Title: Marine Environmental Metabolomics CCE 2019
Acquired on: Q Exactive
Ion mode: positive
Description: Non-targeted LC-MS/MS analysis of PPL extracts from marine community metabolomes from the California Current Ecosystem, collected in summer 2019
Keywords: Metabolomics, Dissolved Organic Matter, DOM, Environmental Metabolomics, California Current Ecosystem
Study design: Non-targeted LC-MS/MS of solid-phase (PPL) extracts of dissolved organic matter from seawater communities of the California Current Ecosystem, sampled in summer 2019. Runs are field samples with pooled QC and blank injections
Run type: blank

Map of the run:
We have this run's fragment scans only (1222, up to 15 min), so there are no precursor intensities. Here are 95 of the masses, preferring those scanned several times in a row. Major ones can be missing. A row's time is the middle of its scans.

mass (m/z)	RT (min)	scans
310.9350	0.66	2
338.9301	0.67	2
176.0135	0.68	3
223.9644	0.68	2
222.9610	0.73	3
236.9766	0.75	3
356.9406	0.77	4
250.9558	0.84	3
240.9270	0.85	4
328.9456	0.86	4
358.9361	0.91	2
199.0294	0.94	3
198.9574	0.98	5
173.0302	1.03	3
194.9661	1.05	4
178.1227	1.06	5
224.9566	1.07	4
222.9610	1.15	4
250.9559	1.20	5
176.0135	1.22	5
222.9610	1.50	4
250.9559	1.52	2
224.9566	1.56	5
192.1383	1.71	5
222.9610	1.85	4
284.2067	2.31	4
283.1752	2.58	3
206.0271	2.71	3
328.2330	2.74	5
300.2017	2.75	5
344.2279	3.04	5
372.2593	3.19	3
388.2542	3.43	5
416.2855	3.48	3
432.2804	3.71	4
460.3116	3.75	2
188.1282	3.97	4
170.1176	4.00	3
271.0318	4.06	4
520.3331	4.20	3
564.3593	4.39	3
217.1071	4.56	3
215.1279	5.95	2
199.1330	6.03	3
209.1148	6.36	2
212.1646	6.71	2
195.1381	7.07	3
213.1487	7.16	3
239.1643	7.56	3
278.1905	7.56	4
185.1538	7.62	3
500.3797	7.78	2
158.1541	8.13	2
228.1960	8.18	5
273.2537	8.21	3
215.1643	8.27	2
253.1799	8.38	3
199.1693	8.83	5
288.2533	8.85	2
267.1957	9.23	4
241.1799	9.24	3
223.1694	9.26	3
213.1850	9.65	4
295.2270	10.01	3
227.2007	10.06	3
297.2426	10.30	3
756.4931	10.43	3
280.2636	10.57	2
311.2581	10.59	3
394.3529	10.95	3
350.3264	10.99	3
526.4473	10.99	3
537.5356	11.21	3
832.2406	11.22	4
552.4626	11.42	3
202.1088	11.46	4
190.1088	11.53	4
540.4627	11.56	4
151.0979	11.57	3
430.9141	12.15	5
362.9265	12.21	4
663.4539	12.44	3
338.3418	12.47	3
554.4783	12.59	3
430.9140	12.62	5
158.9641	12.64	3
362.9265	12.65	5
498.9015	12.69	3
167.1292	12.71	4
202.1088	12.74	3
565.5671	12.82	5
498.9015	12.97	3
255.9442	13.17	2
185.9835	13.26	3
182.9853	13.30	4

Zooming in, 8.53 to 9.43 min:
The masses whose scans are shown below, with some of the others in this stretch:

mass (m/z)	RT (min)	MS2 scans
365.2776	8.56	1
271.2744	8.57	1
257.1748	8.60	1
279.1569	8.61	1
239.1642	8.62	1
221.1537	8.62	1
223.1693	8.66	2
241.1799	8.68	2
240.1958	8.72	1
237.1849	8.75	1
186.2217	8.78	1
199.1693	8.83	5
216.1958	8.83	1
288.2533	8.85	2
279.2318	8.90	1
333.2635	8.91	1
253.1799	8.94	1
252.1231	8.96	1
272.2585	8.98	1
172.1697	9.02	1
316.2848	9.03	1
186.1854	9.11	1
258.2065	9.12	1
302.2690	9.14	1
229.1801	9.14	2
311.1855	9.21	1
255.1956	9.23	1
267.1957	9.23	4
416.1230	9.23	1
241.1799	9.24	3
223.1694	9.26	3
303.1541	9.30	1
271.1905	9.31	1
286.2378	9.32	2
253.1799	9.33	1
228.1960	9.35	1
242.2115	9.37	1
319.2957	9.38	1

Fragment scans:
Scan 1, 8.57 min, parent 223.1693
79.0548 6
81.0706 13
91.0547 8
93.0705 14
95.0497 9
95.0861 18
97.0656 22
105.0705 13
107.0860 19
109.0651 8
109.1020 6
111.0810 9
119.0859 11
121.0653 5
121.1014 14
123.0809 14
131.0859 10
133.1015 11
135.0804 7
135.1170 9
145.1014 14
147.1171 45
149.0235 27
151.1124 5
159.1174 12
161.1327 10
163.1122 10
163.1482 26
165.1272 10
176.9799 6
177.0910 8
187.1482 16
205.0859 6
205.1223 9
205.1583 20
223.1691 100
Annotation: Composition C14H23O2+; not identified further. (p = 1.00).
Peak assignments: 223.1691 C14H23O2+ (precursor) | 187.1482 C14H19+ | 165.1272 C11H17O+ | 163.1482 C12H19+ | 163.1122 C11H15O+ | 161.1327 C12H17+ | 159.1174 C12H15+ | 151.1124 C10H15O+ | 147.1171 C11H15+ | 145.1014 C11H13+ | 135.1170 C10H15+ | 135.0804 C9H11O+ | 133.1015 C10H13+ | 123.0809 C8H11O+ | 121.1014 C9H13+ | 121.0653 C8H9O+ | 119.0859 C9H11+ | 111.0810 C7H11O+ | 109.1020 C8H13+ | 109.0651 C7H9O+ | 107.0860 C8H11+ | 105.0705 C8H9+ | 97.0656 C6H9O+ | 95.0861 C7H11+ | 95.0497 C6H7O+ | 93.0705 C7H9+ | 91.0547 C7H7+ | 81.0706 C6H9+ | 79.0548 C6H7+

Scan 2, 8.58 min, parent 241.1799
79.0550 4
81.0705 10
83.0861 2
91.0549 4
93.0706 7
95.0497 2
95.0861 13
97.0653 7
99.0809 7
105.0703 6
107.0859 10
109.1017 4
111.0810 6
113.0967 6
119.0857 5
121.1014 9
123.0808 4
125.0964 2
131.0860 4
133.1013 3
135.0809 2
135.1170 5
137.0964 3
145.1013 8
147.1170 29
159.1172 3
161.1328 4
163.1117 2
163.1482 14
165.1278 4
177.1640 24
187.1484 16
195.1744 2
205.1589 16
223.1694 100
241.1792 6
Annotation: Likely formula C14H24O3 ([M+H]+, ion C14H25O3+). (p = 0.95).
Peak assignments: 241.1792 C14H25O3+ (precursor) | 223.1694 C14H23O2+ | 205.1589 C14H21O+ | 187.1484 C14H19+ | 177.1640 C13H21+ | 163.1482 C12H19+ | 147.1170 C11H15+ | 145.1013 C11H13+ | 135.1170 C10H15+ | 131.0860 C10H11+ | 123.0808 C8H11O+ | 121.1014 C9H13+ | 119.0857 C9H11+ | 113.0967 C7H13O+ | 111.0810 C7H11O+ | 107.0859 C8H11+ | 105.0703 C8H9+ | 99.0809 C6H11O+ | 97.0653 C6H9O+ | 95.0861 C7H11+ | 93.0706 C7H9+ | 81.0705 C6H9+

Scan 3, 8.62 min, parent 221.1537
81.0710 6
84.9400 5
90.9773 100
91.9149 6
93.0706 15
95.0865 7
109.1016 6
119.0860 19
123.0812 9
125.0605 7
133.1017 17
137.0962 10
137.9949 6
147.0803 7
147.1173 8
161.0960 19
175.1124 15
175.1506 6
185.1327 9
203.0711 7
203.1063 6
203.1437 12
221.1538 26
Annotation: Composition C14H21O2+; not identified further. (p = 0.99).
Peak assignments: 221.1538 C14H21O2+ (precursor) | 203.1437 C14H19O+ | 185.1327 C14H17+ | 175.1124 C12H15O+ | 161.0960 C11H13O+ | 147.1173 C11H15+ | 147.0803 C10H11O+ | 137.0962 C9H13O+ | 133.1017 C10H13+ | 125.0605 C7H9O2+ | 123.0812 C8H11O+ | 119.0860 C9H11+ | 109.1016 C8H13+ | 95.0865 C7H11+ | 93.0706 C7H9+ | 81.0710 C6H9+

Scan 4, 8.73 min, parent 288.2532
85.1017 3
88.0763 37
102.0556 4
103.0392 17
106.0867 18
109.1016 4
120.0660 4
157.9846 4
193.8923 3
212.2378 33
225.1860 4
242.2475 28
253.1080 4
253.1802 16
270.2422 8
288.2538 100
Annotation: Likely formula C16H33NO3 ([M+H]+, ion C16H34NO3+). (p = 0.91). Class: Carboxylic acids and derivatives.
Peak assignments: 288.2538 C16H34NO3+ (precursor) | 225.1860 C14H25O2+ | 212.2378 C14H30N+ | 120.0660 C4H10NO3+ | 109.1016 C8H13+ | 106.0867 C4H12NO2+ | 103.0392 C4H7O3+ | 102.0556 C4H8NO2+ | 88.0763 C4H10NO+ | 85.1017 C6H13+

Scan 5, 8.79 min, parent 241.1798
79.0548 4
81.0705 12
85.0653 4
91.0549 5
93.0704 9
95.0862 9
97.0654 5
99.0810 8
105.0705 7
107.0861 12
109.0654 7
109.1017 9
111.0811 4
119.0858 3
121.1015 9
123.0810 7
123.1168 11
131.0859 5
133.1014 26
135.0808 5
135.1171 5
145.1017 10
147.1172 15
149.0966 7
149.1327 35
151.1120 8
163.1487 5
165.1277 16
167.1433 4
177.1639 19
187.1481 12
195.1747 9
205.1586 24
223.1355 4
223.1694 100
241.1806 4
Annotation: Likely formula C14H24O3 ([M+H]+, ion C14H25O3+). (p = 0.93).
Peak assignments: 241.1806 C14H25O3+ (precursor) | 223.1694 C14H23O2+ | 205.1586 C14H21O+ | 195.1747 C13H23O+ | 187.1481 C14H19+ | 177.1639 C13H21+ | 165.1277 C11H17O+ | 163.1487 C12H19+ | 151.1120 C10H15O+ | 149.1327 C11H17+ | 147.1172 C11H15+ | 145.1017 C11H13+ | 135.1171 C10H15+ | 131.0859 C10H11+ | 123.1168 C9H15+ | 123.0810 C8H11O+ | 121.1015 C9H13+ | 109.1017 C8H13+ | 109.0654 C7H9O+ | 107.0861 C8H11+ | 105.0705 C8H9+ | 99.0810 C6H11O+ | 97.0654 C6H9O+ | 95.0862 C7H11+ | 93.0704 C7H9+ | 91.0549 C7H7+ | 81.0705 C6H9+ | 79.0548 C6H7+

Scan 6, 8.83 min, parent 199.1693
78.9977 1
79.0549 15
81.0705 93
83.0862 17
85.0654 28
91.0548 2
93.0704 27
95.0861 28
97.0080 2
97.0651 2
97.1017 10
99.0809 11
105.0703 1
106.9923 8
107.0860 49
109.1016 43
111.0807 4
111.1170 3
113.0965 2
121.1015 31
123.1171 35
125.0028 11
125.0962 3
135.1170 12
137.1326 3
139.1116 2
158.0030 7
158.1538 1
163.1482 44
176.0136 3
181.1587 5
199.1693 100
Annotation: Composition C12H23O2+; not identified further. (p = 1.00).
Peak assignments: 199.1693 C12H23O2+ (precursor) | 181.1587 C12H21O+ | 163.1482 C12H19+ | 135.1170 C10H15+ | 123.1171 C9H15+ | 121.1015 C9H13+ | 111.0807 C7H11O+ | 109.1016 C8H13+ | 107.0860 C8H11+ | 99.0809 C6H11O+ | 97.1017 C7H13+ | 95.0861 C7H11+ | 93.0704 C7H9+ | 85.0654 C5H9O+ | 83.0862 C6H11+ | 81.0705 C6H9+ | 79.0549 C6H7+

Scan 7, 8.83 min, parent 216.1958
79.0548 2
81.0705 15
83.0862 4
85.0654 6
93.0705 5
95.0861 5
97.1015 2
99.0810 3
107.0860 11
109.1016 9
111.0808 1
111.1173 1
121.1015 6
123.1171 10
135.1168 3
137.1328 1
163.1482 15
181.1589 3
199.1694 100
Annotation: Composition C12H26NO2+; not identified further. (p = 1.00). Class: Organooxygen compounds.
Peak assignments: 199.1694 C12H23O2+ | 163.1482 C12H19+ | 123.1171 C9H15+ | 121.1015 C9H13+ | 109.1016 C8H13+ | 107.0860 C8H11+ | 95.0861 C7H11+ | 93.0705 C7H9+ | 85.0654 C5H9O+ | 81.0705 C6H9+

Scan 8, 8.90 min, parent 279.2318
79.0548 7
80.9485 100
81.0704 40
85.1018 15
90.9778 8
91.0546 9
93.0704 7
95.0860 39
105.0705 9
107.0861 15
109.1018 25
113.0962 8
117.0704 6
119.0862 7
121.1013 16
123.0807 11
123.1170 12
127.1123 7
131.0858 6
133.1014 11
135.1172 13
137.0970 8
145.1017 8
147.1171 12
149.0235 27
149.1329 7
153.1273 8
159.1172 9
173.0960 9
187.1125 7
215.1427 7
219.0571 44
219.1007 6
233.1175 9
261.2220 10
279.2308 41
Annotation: Composition C18H31O2+; not identified further. (p = 0.99).
Peak assignments: 279.2308 C18H31O2+ (precursor) | 261.2220 C18H29O+ | 153.1273 C10H17O+ | 149.1329 C11H17+ | 147.1171 C11H15+ | 145.1017 C11H13+ | 137.0970 C9H13O+ | 135.1172 C10H15+ | 133.1014 C10H13+ | 131.0858 C10H11+ | 127.1123 C8H15O+ | 123.1170 C9H15+ | 123.0807 C8H11O+ | 121.1013 C9H13+ | 119.0862 C9H11+ | 117.0704 C9H9+ | 113.0962 C7H13O+ | 109.1018 C8H13+ | 107.0861 C8H11+ | 105.0705 C8H9+ | 95.0860 C7H11+ | 93.0704 C7H9+ | 91.0546 C7H7+ | 85.1018 C6H13+ | 81.0704 C6H9+ | 79.0548 C6H7+

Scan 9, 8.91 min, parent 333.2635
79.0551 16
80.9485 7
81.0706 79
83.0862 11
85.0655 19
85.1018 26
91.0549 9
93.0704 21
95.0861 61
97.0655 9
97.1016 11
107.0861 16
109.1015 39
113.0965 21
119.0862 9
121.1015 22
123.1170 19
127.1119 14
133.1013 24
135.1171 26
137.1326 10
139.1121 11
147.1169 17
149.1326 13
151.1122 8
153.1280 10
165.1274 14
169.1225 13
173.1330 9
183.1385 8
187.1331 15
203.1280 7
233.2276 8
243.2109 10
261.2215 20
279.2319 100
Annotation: Likely formula C18H36O5 ([M+H]+, ion C18H37O5+). (p = 1.00). Class: Fatty Acyls.
Possible structures for C18H36O5 [M+H]+ (probability): 9,11,12-trihydroxyoctadecanoic acid, CCCCCCC(O)C(O)CC(O)CCCCCCCC(=O)O: 0.09 | 10,11,12-trihydroxyoctadecanoic acid, CCCCCCC(O)C(O)C(O)CCCCCCCCC(=O)O: 0.06 | 9,10,12-trihydroxyoctadecanoic acid, CCCCCCC(O)CC(O)C(O)CCCCCCCC(=O)O: 0.05 | other: 0.80
Peak assignments: 279.2319 C18H31O2+ | 261.2215 C18H29O+ | 243.2109 C18H27+ | 233.2276 C17H29+ | 203.1280 C10H19O4+ | 187.1331 C10H19O3+ | 183.1385 C11H19O2+ | 173.1330 C13H17+ | 169.1225 C10H17O2+ | 165.1274 C11H17O+ | 153.1280 C10H17O+ | 151.1122 C10H15O+ | 149.1326 C11H17+ | 147.1169 C11H15+ | 139.1121 C9H15O+ | 137.1326 C10H17+ | 135.1171 C10H15+ | 133.1013 C10H13+ | 127.1119 C8H15O+ | 123.1170 C9H15+ | 121.1015 C9H13+ | 119.0862 C9H11+ | 113.0965 C7H13O+ | 109.1015 C8H13+ | 107.0861 C8H11+ | 97.1016 C7H13+ | 97.0655 C6H9O+ | 95.0861 C7H11+ | 93.0704 C7H9+ | 91.0549 C7H7+ | 85.1018 C6H13+ | 85.0655 C5H9O+ | 83.0862 C6H11+ | 81.0706 C6H9+ | 79.0551 C6H7+

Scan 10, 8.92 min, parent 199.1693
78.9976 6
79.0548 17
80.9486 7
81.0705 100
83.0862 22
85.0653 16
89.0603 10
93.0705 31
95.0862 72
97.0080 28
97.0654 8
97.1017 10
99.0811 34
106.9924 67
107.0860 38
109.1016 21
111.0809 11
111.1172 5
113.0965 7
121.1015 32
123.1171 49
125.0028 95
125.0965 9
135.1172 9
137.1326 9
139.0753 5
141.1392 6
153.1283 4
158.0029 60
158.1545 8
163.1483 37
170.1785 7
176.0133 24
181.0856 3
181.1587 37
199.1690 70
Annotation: Composition C12H23O2+; not identified further. (p = 1.00).
Peak assignments: 199.1690 C12H23O2+ (precursor) | 181.1587 C12H21O+ | 163.1483 C12H19+ | 137.1326 C10H17+ | 135.1172 C10H15+ | 125.0965 C8H13O+ | 123.1171 C9H15+ | 121.1015 C9H13+ | 113.0965 C7H13O+ | 111.1172 C8H15+ | 111.0809 C7H11O+ | 109.1016 C8H13+ | 107.0860 C8H11+ | 99.0811 C6H11O+ | 97.1017 C7H13+ | 97.0654 C6H9O+ | 95.0862 C7H11+ | 93.0705 C7H9+ | 85.0653 C5H9O+ | 83.0862 C6H11+ | 81.0705 C6H9+ | 79.0548 C6H7+

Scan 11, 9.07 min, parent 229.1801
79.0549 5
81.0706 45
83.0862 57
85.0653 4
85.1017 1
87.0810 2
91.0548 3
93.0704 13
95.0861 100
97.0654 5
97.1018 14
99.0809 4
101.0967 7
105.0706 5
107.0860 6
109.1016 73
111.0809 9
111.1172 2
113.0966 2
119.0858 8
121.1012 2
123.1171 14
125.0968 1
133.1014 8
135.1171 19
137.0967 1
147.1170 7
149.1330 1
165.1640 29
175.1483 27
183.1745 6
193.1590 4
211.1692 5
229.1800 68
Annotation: Level 3: related to the [M+H-H2O]+ ion of Brassylic acid, O=C(O)CCCCCCCCCCCC(=O)O, with +H2 (+2.0157 Da). Ion formula C13H25O3+. Probably two more hydrogens (a reduced form); the site is not known. The scaffold is a hypothesis.
Peak assignments: 229.1800 C13H25O3+ (precursor) | 211.1692 C13H23O2+ | 193.1590 C13H21O+ | 183.1745 C12H23O+ | 175.1483 C13H19+ | 165.1640 C12H21+ | 149.1330 C11H17+ | 147.1170 C11H15+ | 135.1171 C10H15+ | 133.1014 C10H13+ | 125.0968 C8H13O+ | 123.1171 C9H15+ | 121.1012 C9H13+ | 119.0858 C9H11+ | 113.0966 C7H13O+ | 111.1172 C8H15+ | 111.0809 C7H11O+ | 109.1016 C8H13+ | 107.0860 C8H11+ | 105.0706 C8H9+ | 101.0967 C6H13O+ | 99.0809 C6H11O+ | 97.1018 C7H13+ | 97.0654 C6H9O+ | 95.0861 C7H11+ | 93.0704 C7H9+ | 91.0548 C7H7+ | 87.0810 C5H11O+ | 85.1017 C6H13+ | 85.0653 C5H9O+ | 83.0862 C6H11+ | 81.0706 C6H9+ | 79.0549 C6H7+

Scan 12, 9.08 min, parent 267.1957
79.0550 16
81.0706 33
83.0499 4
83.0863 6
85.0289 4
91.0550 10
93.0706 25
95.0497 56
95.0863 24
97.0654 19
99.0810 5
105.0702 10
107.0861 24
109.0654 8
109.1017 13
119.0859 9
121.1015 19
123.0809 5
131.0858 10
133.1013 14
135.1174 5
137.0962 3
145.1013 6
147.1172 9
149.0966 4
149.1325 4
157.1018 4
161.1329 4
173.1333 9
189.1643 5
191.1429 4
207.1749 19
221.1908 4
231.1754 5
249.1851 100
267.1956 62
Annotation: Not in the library, but it fragments like 8-[3-oxo-2-[(E)-pent-2-enyl]cyclopenten-1-yl]octanoic acid (CCC=CCC1=C(CCCCCCCC(=O)O)CCC1=O) offset by -26.0157 = -C2H2. Likely C16H26O3, observed as [M+H]+. Probably C2H2 fewer; the site is not known. The link is tentative.
Peak assignments: 267.1956 C16H27O3+ (precursor) | 249.1851 C16H25O2+ | 231.1754 C16H23O+ | 221.1908 C15H25O+ | 191.1429 C13H19O+ | 173.1333 C13H17+ | 149.1325 C11H17+ | 149.0966 C10H13O+ | 147.1172 C11H15+ | 145.1013 C11H13+ | 137.0962 C9H13O+ | 135.1174 C10H15+ | 133.1013 C10H13+ | 131.0858 C10H11+ | 123.0809 C8H11O+ | 121.1015 C9H13+ | 119.0859 C9H11+ | 109.1017 C8H13+ | 109.0654 C7H9O+ | 107.0861 C8H11+ | 105.0702 C8H9+ | 97.0654 C6H9O+ | 95.0863 C7H11+ | 95.0497 C6H7O+ | 93.0706 C7H9+ | 91.0550 C7H7+ | 83.0863 C6H11+ | 83.0499 C5H7O+ | 81.0706 C6H9+ | 79.0550 C6H7+

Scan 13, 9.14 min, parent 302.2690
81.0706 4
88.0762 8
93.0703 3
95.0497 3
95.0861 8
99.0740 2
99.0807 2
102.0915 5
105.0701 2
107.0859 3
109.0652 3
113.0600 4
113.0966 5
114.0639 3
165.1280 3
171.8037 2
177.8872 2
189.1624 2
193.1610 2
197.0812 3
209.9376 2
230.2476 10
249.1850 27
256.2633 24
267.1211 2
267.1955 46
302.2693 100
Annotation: Ion formula probably C17H36NO3+. The call may need more than this one scan.

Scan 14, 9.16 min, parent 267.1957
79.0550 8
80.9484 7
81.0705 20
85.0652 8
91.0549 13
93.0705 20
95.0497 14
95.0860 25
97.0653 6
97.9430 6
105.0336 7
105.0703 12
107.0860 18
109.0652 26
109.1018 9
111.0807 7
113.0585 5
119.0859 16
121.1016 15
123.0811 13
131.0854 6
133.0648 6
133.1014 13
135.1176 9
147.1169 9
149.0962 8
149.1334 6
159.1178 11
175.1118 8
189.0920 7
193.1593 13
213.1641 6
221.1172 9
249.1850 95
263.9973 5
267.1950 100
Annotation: Composition C16H27O3+; not identified further. (p = 1.00).
Peak assignments: 267.1950 C16H27O3+ (precursor) | 249.1850 C16H25O2+ | 213.1641 C16H21+ | 193.1593 C13H21O+ | 149.1334 C11H17+ | 149.0962 C10H13O+ | 147.1169 C11H15+ | 135.1176 C10H15+ | 133.1014 C10H13+ | 133.0648 C9H9O+ | 131.0854 C10H11+ | 123.0811 C8H11O+ | 121.1016 C9H13+ | 119.0859 C9H11+ | 111.0807 C7H11O+ | 109.1018 C8H13+ | 109.0652 C7H9O+ | 107.0860 C8H11+ | 105.0703 C8H9+ | 105.0336 C7H5O+ | 97.0653 C6H9O+ | 95.0860 C7H11+ | 95.0497 C6H7O+ | 93.0705 C7H9+ | 91.0549 C7H7+ | 85.0652 C5H9O+ | 81.0705 C6H9+ | 79.0550 C6H7+

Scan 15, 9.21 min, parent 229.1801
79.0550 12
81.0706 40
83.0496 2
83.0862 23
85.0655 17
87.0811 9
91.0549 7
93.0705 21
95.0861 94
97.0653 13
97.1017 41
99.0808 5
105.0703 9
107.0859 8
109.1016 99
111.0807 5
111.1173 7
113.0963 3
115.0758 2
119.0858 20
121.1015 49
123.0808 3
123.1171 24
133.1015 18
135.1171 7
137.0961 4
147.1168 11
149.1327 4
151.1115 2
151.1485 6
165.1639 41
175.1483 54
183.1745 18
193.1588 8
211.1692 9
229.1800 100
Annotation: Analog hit: Brassylic acid | O=C(O)CCCCCCCCCCCC(=O)O | [M+H-H2O]+ | delta +2.0157 | +H2. Ion formula C13H25O3+. Probably two more hydrogens (a reduced form); the site is not known. Treat the relationship as a lead only.
Peak assignments: 229.1800 C13H25O3+ (precursor) | 211.1692 C13H23O2+ | 193.1588 C13H21O+ | 183.1745 C12H23O+ | 175.1483 C13H19+ | 165.1639 C12H21+ | 151.1485 C11H19+ | 149.1327 C11H17+ | 147.1168 C11H15+ | 135.1171 C10H15+ | 133.1015 C10H13+ | 123.1171 C9H15+ | 121.1015 C9H13+ | 119.0858 C9H11+ | 115.0758 C6H11O2+ | 113.0963 C7H13O+ | 111.1173 C8H15+ | 111.0807 C7H11O+ | 109.1016 C8H13+ | 107.0859 C8H11+ | 105.0703 C8H9+ | 99.0808 C6H11O+ | 97.1017 C7H13+ | 97.0653 C6H9O+ | 95.0861 C7H11+ | 93.0705 C7H9+ | 91.0549 C7H7+ | 87.0811 C5H11O+ | 85.0655 C5H9O+ | 83.0862 C6H11+ | 83.0496 C5H7O+ | 81.0706 C6H9+ | 79.0550 C6H7+

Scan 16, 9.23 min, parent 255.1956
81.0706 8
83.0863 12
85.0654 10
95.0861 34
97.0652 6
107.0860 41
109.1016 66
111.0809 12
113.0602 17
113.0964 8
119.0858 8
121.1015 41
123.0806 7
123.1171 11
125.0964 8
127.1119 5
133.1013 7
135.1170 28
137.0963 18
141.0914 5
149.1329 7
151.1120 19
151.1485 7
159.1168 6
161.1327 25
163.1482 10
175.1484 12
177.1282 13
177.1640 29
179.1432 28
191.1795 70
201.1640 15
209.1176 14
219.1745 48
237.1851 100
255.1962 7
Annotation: Composition C15H27O3+; not identified further. (p = 1.00).
Peak assignments: 255.1962 C15H27O3+ (precursor) | 237.1851 C15H25O2+ | 219.1745 C15H23O+ | 201.1640 C15H21+ | 191.1795 C14H23+ | 179.1432 C12H19O+ | 177.1640 C13H21+ | 177.1282 C12H17O+ | 175.1484 C13H19+ | 163.1482 C12H19+ | 161.1327 C12H17+ | 159.1168 C12H15+ | 151.1485 C11H19+ | 151.1120 C10H15O+ | 149.1329 C11H17+ | 141.0914 C8H13O2+ | 137.0963 C9H13O+ | 135.1170 C10H15+ | 133.1013 C10H13+ | 127.1119 C8H15O+ | 125.0964 C8H13O+ | 123.1171 C9H15+ | 123.0806 C8H11O+ | 121.1015 C9H13+ | 119.0858 C9H11+ | 113.0964 C7H13O+ | 113.0602 C6H9O2+ | 111.0809 C7H11O+ | 109.1016 C8H13+ | 107.0860 C8H11+ | 97.0652 C6H9O+ | 95.0861 C7H11+ | 85.0654 C5H9O+ | 83.0863 C6H11+ | 81.0706 C6H9+

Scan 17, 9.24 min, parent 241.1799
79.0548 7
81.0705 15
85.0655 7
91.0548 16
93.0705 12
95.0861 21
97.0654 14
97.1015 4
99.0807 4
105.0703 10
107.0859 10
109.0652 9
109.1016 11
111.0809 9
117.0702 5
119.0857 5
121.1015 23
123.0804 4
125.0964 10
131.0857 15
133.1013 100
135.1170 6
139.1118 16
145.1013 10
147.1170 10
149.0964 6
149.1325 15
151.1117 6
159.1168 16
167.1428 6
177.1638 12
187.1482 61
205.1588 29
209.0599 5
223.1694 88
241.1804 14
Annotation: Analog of FA 18:2;O; mass difference -56.0626, -C4H8. So [M+H]+ of C14H24O3. Treat the relationship as a lead only.
Peak assignments: 241.1804 C14H25O3+ (precursor) | 223.1694 C14H23O2+ | 205.1588 C14H21O+ | 187.1482 C14H19+ | 177.1638 C13H21+ | 167.1428 C11H19O+ | 159.1168 C12H15+ | 151.1117 C10H15O+ | 149.1325 C11H17+ | 147.1170 C11H15+ | 145.1013 C11H13+ | 139.1118 C9H15O+ | 135.1170 C10H15+ | 131.0857 C10H11+ | 125.0964 C8H13O+ | 123.0804 C8H11O+ | 121.1015 C9H13+ | 119.0857 C9H11+ | 117.0702 C9H9+ | 111.0809 C7H11O+ | 109.1016 C8H13+ | 109.0652 C7H9O+ | 107.0859 C8H11+ | 105.0703 C8H9+ | 99.0807 C6H11O+ | 97.1015 C7H13+ | 97.0654 C6H9O+ | 95.0861 C7H11+ | 93.0705 C7H9+ | 91.0548 C7H7+ | 81.0705 C6H9+ | 79.0548 C6H7+

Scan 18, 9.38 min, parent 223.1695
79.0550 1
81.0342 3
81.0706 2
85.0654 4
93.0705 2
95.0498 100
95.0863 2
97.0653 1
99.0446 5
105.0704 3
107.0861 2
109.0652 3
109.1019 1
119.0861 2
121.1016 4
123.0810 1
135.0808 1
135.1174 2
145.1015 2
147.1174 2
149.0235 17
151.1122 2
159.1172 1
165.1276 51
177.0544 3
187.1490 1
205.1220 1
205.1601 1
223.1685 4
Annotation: Composition C14H23O2+; not identified further. (p = 0.99).
Peak assignments: 223.1685 C14H23O2+ (precursor) | 165.1276 C11H17O+ | 121.1016 C9H13+ | 99.0446 C5H7O2+ | 95.0498 C6H7O+

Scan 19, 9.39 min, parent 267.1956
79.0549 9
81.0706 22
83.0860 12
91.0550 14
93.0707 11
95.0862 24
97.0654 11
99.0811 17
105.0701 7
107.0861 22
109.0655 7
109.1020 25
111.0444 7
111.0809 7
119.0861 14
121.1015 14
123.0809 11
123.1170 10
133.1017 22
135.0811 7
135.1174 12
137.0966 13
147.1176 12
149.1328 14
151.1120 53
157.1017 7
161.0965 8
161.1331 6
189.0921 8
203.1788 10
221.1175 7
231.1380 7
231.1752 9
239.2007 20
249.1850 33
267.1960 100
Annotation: Likely formula C16H26O3 ([M+H]+, ion C16H27O3+). (p = 0.77).
Possible structures for C16H26O3 [M+H]+ (probability): 9-(5-propylfuran-2-yl)nonanoic acid, CCCc1ccc(CCCCCCCCC(=O)O)o1: 0.23 | 5-Butyl-2-furanoctanoic acid, CCCCc1ccc(CCCCCCCC(=O)O)o1: 0.13 | other: 0.64
Peak assignments: 267.1960 C16H27O3+ (precursor) | 249.1850 C16H25O2+ | 239.2007 C15H27O2+ | 231.1752 C16H23O+ | 161.1331 C12H17+ | 151.1120 C10H15O+ | 149.1328 C11H17+ | 147.1176 C11H15+ | 137.0966 C9H13O+ | 135.1174 C10H15+ | 135.0811 C9H11O+ | 133.1017 C10H13+ | 123.1170 C9H15+ | 123.0809 C8H11O+ | 121.1015 C9H13+ | 119.0861 C9H11+ | 111.0809 C7H11O+ | 111.0444 C6H7O2+ | 109.1020 C8H13+ | 109.0655 C7H9O+ | 107.0861 C8H11+ | 105.0701 C8H9+ | 99.0811 C6H11O+ | 97.0654 C6H9O+ | 95.0862 C7H11+ | 93.0707 C7H9+ | 91.0550 C7H7+ | 83.0860 C6H11+ | 81.0706 C6H9+ | 79.0549 C6H7+

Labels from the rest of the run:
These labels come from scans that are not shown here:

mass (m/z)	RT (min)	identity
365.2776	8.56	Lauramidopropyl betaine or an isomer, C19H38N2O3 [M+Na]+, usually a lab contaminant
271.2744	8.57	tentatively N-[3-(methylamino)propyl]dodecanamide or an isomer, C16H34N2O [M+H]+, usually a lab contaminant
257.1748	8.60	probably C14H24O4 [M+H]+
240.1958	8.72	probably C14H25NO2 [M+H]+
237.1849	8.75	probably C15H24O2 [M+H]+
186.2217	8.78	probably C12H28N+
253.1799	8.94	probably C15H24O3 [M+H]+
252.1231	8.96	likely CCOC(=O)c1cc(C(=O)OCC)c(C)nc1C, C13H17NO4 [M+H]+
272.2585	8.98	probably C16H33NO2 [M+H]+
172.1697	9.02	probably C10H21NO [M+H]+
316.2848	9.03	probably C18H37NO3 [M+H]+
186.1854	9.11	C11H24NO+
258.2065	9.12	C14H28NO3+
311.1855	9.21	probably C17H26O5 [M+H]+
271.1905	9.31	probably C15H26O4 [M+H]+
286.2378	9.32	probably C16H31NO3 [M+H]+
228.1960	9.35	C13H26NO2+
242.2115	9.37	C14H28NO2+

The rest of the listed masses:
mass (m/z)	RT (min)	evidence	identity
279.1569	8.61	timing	probably [M+Na]+ of the molecule that gives 257.1748 (C14H24O4)
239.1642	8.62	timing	probably [M+H-H2O]+ of the molecule that gives 257.1748 (C14H24O4)
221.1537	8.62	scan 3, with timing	probably [M+H-2H2O]+ of the molecule that gives 257.1748 (C14H24O4)
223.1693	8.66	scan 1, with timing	probably [M+H-H2O]+ of the molecule that gives 241.1799 (C14H24O3)
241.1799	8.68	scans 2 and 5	probably C14H24O3 [M+H]+
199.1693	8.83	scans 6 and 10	C12H23O2+
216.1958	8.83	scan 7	C12H26NO2+
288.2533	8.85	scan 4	probably C16H33NO3 [M+H]+
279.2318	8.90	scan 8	C18H31O2+
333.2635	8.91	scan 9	probably C18H36O5 [M+H]+
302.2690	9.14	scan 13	tentatively C17H36NO3+
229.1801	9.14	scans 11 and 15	C13H25O3+
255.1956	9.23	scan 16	C15H27O3+
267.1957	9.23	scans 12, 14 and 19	probably C16H26O3 [M+H]+
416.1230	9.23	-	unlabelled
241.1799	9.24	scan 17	probably C14H24O3 [M+H]+
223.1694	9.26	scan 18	C14H23O2+
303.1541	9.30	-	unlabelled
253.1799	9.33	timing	probably [M+H-H2O]+ of the molecule that gives 271.1905 (C15H26O4)
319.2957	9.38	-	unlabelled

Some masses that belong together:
- At 8.60 min, 4 masses probably come from one molecule, C14H24O4: 257.1748 [M+H]+, 279.1569 [M+Na]+, 239.1642 [M+H-H2O]+ and 221.1537 [M+H-2H2O]+.
- At 8.68 min, 2 masses probably come from one molecule, C14H24O3: 241.1799 [M+H]+ and 223.1693 [M+H-H2O]+.
- At 9.31 min, 2 masses probably come from one molecule, C15H26O4: 271.1905 [M+H]+ and 253.1799 [M+H-H2O]+.